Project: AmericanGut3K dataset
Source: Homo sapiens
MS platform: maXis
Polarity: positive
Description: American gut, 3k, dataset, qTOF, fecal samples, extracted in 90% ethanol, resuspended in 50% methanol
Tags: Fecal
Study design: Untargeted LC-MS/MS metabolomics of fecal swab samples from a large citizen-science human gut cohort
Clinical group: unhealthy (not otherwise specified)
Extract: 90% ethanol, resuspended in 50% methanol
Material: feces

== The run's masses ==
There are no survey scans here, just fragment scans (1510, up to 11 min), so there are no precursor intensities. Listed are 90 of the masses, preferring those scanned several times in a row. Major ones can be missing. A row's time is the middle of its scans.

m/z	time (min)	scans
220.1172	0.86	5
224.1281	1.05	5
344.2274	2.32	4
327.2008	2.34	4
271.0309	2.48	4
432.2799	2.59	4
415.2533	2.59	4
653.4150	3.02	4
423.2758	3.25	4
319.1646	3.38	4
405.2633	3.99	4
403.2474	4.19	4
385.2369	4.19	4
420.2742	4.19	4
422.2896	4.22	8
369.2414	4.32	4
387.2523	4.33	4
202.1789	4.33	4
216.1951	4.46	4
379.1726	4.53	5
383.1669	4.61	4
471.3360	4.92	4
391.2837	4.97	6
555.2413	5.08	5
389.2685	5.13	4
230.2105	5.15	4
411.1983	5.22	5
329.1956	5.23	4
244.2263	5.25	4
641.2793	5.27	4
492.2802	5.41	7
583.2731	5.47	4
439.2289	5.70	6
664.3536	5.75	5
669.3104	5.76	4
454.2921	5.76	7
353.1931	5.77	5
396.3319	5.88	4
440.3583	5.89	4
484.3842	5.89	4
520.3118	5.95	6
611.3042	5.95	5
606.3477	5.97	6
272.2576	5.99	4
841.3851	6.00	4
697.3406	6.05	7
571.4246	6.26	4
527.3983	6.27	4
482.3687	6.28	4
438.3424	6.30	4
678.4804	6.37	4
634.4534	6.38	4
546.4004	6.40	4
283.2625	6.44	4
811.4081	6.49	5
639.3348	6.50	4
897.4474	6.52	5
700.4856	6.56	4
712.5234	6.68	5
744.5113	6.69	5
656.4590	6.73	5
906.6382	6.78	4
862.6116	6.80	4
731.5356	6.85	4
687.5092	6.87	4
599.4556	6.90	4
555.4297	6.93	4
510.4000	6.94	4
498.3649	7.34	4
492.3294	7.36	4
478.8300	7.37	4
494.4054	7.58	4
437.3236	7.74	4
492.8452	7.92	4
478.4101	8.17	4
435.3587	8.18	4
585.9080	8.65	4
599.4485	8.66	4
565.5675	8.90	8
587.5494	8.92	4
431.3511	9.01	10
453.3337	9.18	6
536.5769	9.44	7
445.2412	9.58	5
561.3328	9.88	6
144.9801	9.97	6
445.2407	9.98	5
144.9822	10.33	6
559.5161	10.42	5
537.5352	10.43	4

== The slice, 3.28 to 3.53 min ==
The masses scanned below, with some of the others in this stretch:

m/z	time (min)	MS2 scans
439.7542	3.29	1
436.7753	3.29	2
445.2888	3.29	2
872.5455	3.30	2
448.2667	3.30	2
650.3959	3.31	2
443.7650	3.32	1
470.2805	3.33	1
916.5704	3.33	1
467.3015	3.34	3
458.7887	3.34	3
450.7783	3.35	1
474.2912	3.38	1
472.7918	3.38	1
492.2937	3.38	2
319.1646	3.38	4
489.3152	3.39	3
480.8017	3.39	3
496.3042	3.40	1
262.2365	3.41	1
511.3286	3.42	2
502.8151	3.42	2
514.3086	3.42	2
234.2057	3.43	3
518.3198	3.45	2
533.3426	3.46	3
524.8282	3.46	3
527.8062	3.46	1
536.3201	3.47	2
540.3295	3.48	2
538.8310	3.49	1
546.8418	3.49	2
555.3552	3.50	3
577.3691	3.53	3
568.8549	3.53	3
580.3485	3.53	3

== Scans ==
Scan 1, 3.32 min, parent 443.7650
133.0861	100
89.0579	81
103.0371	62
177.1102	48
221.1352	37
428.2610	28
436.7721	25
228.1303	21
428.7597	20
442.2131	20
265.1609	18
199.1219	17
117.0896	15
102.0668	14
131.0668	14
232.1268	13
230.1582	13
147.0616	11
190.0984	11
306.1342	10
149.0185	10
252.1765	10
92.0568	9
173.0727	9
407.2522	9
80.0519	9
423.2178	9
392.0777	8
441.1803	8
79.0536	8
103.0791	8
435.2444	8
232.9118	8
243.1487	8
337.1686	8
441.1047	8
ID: Small ions: 133.0861 C6H13O3+, 79.0536 C6H7+. Often a marker: 133.0861 (polyethylene glycol unit); isomers are possible. Formula: undetermined. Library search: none.

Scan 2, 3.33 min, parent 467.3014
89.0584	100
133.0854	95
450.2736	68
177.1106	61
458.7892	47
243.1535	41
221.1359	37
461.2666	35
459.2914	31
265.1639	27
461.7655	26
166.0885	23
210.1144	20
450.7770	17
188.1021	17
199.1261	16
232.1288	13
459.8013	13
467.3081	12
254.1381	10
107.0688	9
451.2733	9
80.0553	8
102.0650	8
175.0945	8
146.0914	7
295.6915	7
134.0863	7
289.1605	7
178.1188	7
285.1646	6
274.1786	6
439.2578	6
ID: Ion formula probably C26H43O7+. This scan alone may not settle the call.

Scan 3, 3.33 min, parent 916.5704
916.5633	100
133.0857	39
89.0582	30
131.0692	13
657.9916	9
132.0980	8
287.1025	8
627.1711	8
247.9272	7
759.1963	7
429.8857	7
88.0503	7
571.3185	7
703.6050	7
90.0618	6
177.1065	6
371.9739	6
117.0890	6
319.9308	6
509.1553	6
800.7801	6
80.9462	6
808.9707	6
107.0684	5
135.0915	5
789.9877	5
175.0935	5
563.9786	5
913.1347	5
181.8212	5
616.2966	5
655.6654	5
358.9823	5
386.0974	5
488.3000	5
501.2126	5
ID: [M+NH4]+ of C40H82O21, probably OCCOCCOCCOCCOCCOCCOCCOCCOCCOCCOCCOCCOCCOCCOCCOCCOCCOCCOCCOCCO.

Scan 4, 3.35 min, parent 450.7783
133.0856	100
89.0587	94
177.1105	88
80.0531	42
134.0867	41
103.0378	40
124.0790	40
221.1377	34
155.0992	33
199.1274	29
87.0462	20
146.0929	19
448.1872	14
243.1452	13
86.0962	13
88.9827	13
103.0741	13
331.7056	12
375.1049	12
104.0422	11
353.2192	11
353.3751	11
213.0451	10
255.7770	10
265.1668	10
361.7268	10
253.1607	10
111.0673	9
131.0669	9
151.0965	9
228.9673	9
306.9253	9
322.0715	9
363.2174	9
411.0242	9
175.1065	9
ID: Small ions: 103.0378 C4H7O3+, 89.0587 C4H9O2+, 86.0962 C5H12N+. Often a marker: 89.0587 (polyethylene glycol unit); isomers are possible. Formula: undetermined. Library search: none.

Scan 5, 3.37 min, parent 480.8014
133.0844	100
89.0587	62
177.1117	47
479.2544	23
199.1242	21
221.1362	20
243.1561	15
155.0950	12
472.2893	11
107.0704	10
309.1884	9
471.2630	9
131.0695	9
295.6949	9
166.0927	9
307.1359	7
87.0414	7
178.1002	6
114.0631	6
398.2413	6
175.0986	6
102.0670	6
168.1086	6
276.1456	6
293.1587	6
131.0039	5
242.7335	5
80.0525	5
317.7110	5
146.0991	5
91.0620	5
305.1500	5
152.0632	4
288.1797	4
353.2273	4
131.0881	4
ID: Small ions: 107.0704 C4H11O3+, 89.0587 C4H9O2+. Often a marker: 89.0587 (polyethylene glycol unit); isomers are possible. Formula: undetermined. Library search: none.

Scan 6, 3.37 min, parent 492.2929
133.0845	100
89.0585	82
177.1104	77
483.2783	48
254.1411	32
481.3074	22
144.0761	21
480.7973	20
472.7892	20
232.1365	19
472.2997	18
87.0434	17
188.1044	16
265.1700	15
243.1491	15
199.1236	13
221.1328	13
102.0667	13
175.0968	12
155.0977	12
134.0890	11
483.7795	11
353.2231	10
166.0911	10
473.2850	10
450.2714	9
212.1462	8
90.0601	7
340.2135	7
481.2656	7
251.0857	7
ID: Small ions: 144.0761 C5H10N3O2+, 89.0585 C4H9O2+, 87.0434 C4H7O2+. Often a marker: 89.0585 (polyethylene glycol unit); isomers are possible. Formula: undetermined. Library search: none.

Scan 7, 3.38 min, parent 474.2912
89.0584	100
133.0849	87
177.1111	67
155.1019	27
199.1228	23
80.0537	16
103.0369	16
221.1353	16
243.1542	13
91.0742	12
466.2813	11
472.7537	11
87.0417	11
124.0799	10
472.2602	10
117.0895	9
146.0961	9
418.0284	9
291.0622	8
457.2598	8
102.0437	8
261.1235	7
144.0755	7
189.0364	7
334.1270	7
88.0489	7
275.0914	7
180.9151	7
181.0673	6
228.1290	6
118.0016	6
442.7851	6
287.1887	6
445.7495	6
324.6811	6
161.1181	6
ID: Ion formula probably C20H44NO11+. This scan alone may not settle the call.

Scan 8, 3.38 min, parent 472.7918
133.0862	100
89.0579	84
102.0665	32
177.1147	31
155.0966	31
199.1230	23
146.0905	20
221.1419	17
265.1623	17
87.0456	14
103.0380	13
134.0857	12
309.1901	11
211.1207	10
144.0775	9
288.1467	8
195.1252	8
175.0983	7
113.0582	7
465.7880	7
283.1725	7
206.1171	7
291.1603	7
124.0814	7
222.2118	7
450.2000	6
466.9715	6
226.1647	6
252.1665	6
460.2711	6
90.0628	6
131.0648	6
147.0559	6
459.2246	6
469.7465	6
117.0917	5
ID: Small ions: 133.0862 C6H13O3+, 117.0917 C6H13O2+, 103.0380 C4H7O3+. Often a marker: 133.0862 (polyethylene glycol unit); isomers are possible. Formula: undetermined. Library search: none.

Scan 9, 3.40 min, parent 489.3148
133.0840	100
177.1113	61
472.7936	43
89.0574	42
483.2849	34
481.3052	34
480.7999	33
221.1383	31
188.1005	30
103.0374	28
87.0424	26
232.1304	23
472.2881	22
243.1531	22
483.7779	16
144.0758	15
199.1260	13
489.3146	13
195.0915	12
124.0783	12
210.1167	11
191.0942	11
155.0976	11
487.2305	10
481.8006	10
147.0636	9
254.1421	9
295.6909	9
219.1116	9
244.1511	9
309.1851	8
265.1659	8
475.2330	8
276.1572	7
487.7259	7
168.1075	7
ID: Losses from the precursor: NH3 to 472.2881. Small ions: 144.0758 C5H10N3O2+. Formula: undetermined. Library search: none.

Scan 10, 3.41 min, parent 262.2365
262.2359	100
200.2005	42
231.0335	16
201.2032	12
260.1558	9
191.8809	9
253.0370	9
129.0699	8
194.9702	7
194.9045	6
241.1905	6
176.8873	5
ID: Ion formula probably C14H32NO3+. This scan alone may not settle the call.

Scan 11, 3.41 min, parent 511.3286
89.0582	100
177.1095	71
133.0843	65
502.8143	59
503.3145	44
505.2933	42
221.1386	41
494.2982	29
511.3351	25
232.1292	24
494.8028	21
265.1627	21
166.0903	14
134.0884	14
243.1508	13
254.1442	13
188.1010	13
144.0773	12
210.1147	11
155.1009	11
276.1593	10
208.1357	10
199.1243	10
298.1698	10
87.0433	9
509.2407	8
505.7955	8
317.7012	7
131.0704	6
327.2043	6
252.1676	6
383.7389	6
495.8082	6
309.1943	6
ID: Ion formula probably C28H47O8+. This scan alone may not settle the call. Some main peaks are unassigned, so the spectrum may be mixed.

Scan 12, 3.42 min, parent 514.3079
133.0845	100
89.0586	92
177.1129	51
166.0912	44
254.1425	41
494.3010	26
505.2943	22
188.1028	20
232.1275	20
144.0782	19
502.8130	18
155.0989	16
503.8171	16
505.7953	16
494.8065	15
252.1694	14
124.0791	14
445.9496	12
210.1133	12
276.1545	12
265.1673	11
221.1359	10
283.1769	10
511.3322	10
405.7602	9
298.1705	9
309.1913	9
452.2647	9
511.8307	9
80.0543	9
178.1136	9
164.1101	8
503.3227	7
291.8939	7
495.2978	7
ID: Losses from the precursor: HF to 494.3010. Small ions: 89.0586 C4H9O2+. Often a marker: 89.0586 (polyethylene glycol unit); isomers are possible. Formula: undetermined. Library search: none.

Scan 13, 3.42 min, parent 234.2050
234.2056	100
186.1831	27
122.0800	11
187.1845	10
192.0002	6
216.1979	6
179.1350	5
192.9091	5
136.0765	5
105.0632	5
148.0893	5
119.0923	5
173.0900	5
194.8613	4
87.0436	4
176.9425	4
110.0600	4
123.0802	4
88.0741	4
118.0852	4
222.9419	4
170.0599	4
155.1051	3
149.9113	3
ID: The ion is C12H28NO3+. This scan alone may not settle the call.

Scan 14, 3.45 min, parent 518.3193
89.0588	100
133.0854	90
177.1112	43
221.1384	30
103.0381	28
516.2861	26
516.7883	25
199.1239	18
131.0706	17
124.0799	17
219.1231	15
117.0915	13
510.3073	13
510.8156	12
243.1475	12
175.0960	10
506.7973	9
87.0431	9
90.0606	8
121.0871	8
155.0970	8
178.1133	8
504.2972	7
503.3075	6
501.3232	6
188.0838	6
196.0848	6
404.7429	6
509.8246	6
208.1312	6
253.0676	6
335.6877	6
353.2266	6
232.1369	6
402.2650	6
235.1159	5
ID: Ion formula probably C22H48NO12+. This scan alone may not settle the call.
Possible structures (probability): NOCCOCCOCCOCCOCCOCCOCCOCCOCCOCCOCCO as [M+H]+, p=12%; CC(=O)OCCOCCOCCOCCOCCOCCOCCOCCOCCOCCO as [M+NH4]+ (in silico), p=3%; something else, p=85%
Peaks: 504.2972 C21H46NO12+ (CH2 lost); 235.1159 C10H19O6+; 221.1384 C10H21O5+; 219.1231 C10H19O5+; 177.1112 C8H17O4+; 175.0960 C8H15O4+; 133.0854 C6H13O3+; 131.0706 C6H11O3+; 117.0915 C6H13O2+; 103.0381 C4H7O3+; 89.0588 C4H9O2+; 87.0431 C4H7O2+

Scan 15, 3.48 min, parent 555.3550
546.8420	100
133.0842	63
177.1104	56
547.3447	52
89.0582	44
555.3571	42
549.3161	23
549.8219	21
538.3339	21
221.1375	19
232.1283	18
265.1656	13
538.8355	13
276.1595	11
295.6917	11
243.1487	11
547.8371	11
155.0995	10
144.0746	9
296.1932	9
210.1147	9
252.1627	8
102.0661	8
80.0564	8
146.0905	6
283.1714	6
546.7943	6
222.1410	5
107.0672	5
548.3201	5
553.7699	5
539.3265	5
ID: Ion formula probably C30H51O9+. This scan alone may not settle the call. Some main peaks are unassigned, so the spectrum may be mixed.

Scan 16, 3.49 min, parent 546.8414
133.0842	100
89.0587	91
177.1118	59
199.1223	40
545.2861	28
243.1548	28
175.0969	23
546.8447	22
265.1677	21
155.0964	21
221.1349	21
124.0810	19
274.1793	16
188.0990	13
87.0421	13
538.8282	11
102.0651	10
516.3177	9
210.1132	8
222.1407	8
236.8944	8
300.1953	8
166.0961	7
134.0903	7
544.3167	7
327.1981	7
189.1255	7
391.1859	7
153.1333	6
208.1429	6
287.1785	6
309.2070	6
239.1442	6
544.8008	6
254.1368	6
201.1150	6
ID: Small ions: 102.0651 C3H8N3O+, 89.0587 C4H9O2+. Often a marker: 89.0587 (polyethylene glycol unit); isomers are possible. Formula: undetermined. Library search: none.

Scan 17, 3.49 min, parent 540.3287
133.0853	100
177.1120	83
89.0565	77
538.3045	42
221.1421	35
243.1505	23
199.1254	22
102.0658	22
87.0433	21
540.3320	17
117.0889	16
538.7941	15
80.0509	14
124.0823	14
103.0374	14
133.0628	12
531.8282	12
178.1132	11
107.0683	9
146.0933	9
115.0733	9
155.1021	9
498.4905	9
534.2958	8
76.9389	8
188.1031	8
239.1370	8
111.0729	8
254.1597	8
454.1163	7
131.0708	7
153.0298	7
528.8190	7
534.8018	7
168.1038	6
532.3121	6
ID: Small ions: 131.0708 C6H11O3+, 87.0433 C4H7O2+. Formula: undetermined. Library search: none.

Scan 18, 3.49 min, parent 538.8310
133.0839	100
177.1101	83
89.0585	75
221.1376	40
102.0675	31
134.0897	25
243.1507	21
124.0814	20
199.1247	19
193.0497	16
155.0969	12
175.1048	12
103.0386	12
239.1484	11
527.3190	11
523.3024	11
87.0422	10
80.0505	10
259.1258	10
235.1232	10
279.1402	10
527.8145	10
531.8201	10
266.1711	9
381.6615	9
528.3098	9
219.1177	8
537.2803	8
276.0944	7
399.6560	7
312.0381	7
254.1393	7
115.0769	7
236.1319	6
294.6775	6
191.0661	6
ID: Small ions: 103.0386 C4H7O3+, 89.0585 C4H9O2+. Often a marker: 89.0585 (polyethylene glycol unit); isomers are possible. Formula: undetermined. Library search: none.

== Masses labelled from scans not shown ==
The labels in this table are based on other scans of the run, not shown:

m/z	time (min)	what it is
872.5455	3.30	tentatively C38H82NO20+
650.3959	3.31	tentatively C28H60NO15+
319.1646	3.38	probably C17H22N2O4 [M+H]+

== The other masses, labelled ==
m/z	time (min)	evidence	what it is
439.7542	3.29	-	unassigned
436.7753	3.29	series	probably an ethoxylated polymer, in a series 44.026 Da apart in neutral mass
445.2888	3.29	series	probably an ethoxylated polymer, in a series 44.026 Da apart in neutral mass
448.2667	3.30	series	probably an ethoxylated polymer, in a series 44.026 Da apart in neutral mass
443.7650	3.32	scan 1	unassigned
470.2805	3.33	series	probably an ethoxylated polymer, in a series 44.026 Da apart in neutral mass
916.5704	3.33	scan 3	likely OCCOCCOCCOCCOCCOCCOCCOCCOCCOCCOCCOCCOCCOCCOCCOCCOCCOCCOCCOCCO, C40H82O21 [M+NH4]+, usually a lab contaminant
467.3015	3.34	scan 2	tentatively C26H43O7+, in a PEG-type series, so probably a contaminant
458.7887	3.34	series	probably an ethoxylated polymer, in a series 44.026 Da apart in neutral mass
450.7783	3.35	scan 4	unassigned
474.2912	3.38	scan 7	tentatively C20H44NO11+, in a PEG-type series, so probably a contaminant
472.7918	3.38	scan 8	unassigned
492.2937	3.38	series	probably an ethoxylated polymer, in a series 44.026 Da apart in neutral mass
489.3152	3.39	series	probably an ethoxylated polymer, in a series 44.026 Da apart in neutral mass
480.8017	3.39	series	probably an ethoxylated polymer, in a series 44.026 Da apart in neutral mass
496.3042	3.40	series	probably an ethoxylated polymer, in a series 44.026 Da apart in neutral mass
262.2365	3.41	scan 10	tentatively C14H32NO3+
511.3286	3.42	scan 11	tentatively C28H47O8+ (the spectrum may be mixed), in a PEG-type series, so probably a contaminant
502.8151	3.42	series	probably an ethoxylated polymer, in a series 44.026 Da apart in neutral mass
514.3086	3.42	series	probably an ethoxylated polymer, in a series 44.026 Da apart in neutral mass
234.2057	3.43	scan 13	probably C12H28NO3+
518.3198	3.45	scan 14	tentatively C22H48NO12+, in a PEG-type series, so probably a contaminant
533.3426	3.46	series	probably an ethoxylated polymer, in a series 44.026 Da apart in neutral mass
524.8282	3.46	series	probably an ethoxylated polymer, in a series 44.026 Da apart in neutral mass
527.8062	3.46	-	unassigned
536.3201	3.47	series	probably an ethoxylated polymer, in a series 44.026 Da apart in neutral mass
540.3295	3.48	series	probably an ethoxylated polymer, in a series 44.026 Da apart in neutral mass
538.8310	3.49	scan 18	unassigned
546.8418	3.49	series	probably an ethoxylated polymer, in a series 44.026 Da apart in neutral mass
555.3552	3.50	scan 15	tentatively C30H51O9+ (the spectrum may be mixed), in a PEG-type series, so probably a contaminant
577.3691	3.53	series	probably an ethoxylated polymer, in a series 44.026 Da apart in neutral mass
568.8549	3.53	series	probably an ethoxylated polymer, in a series 44.026 Da apart in neutral mass
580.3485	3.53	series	probably an ethoxylated polymer, in a series 44.026 Da apart in neutral mass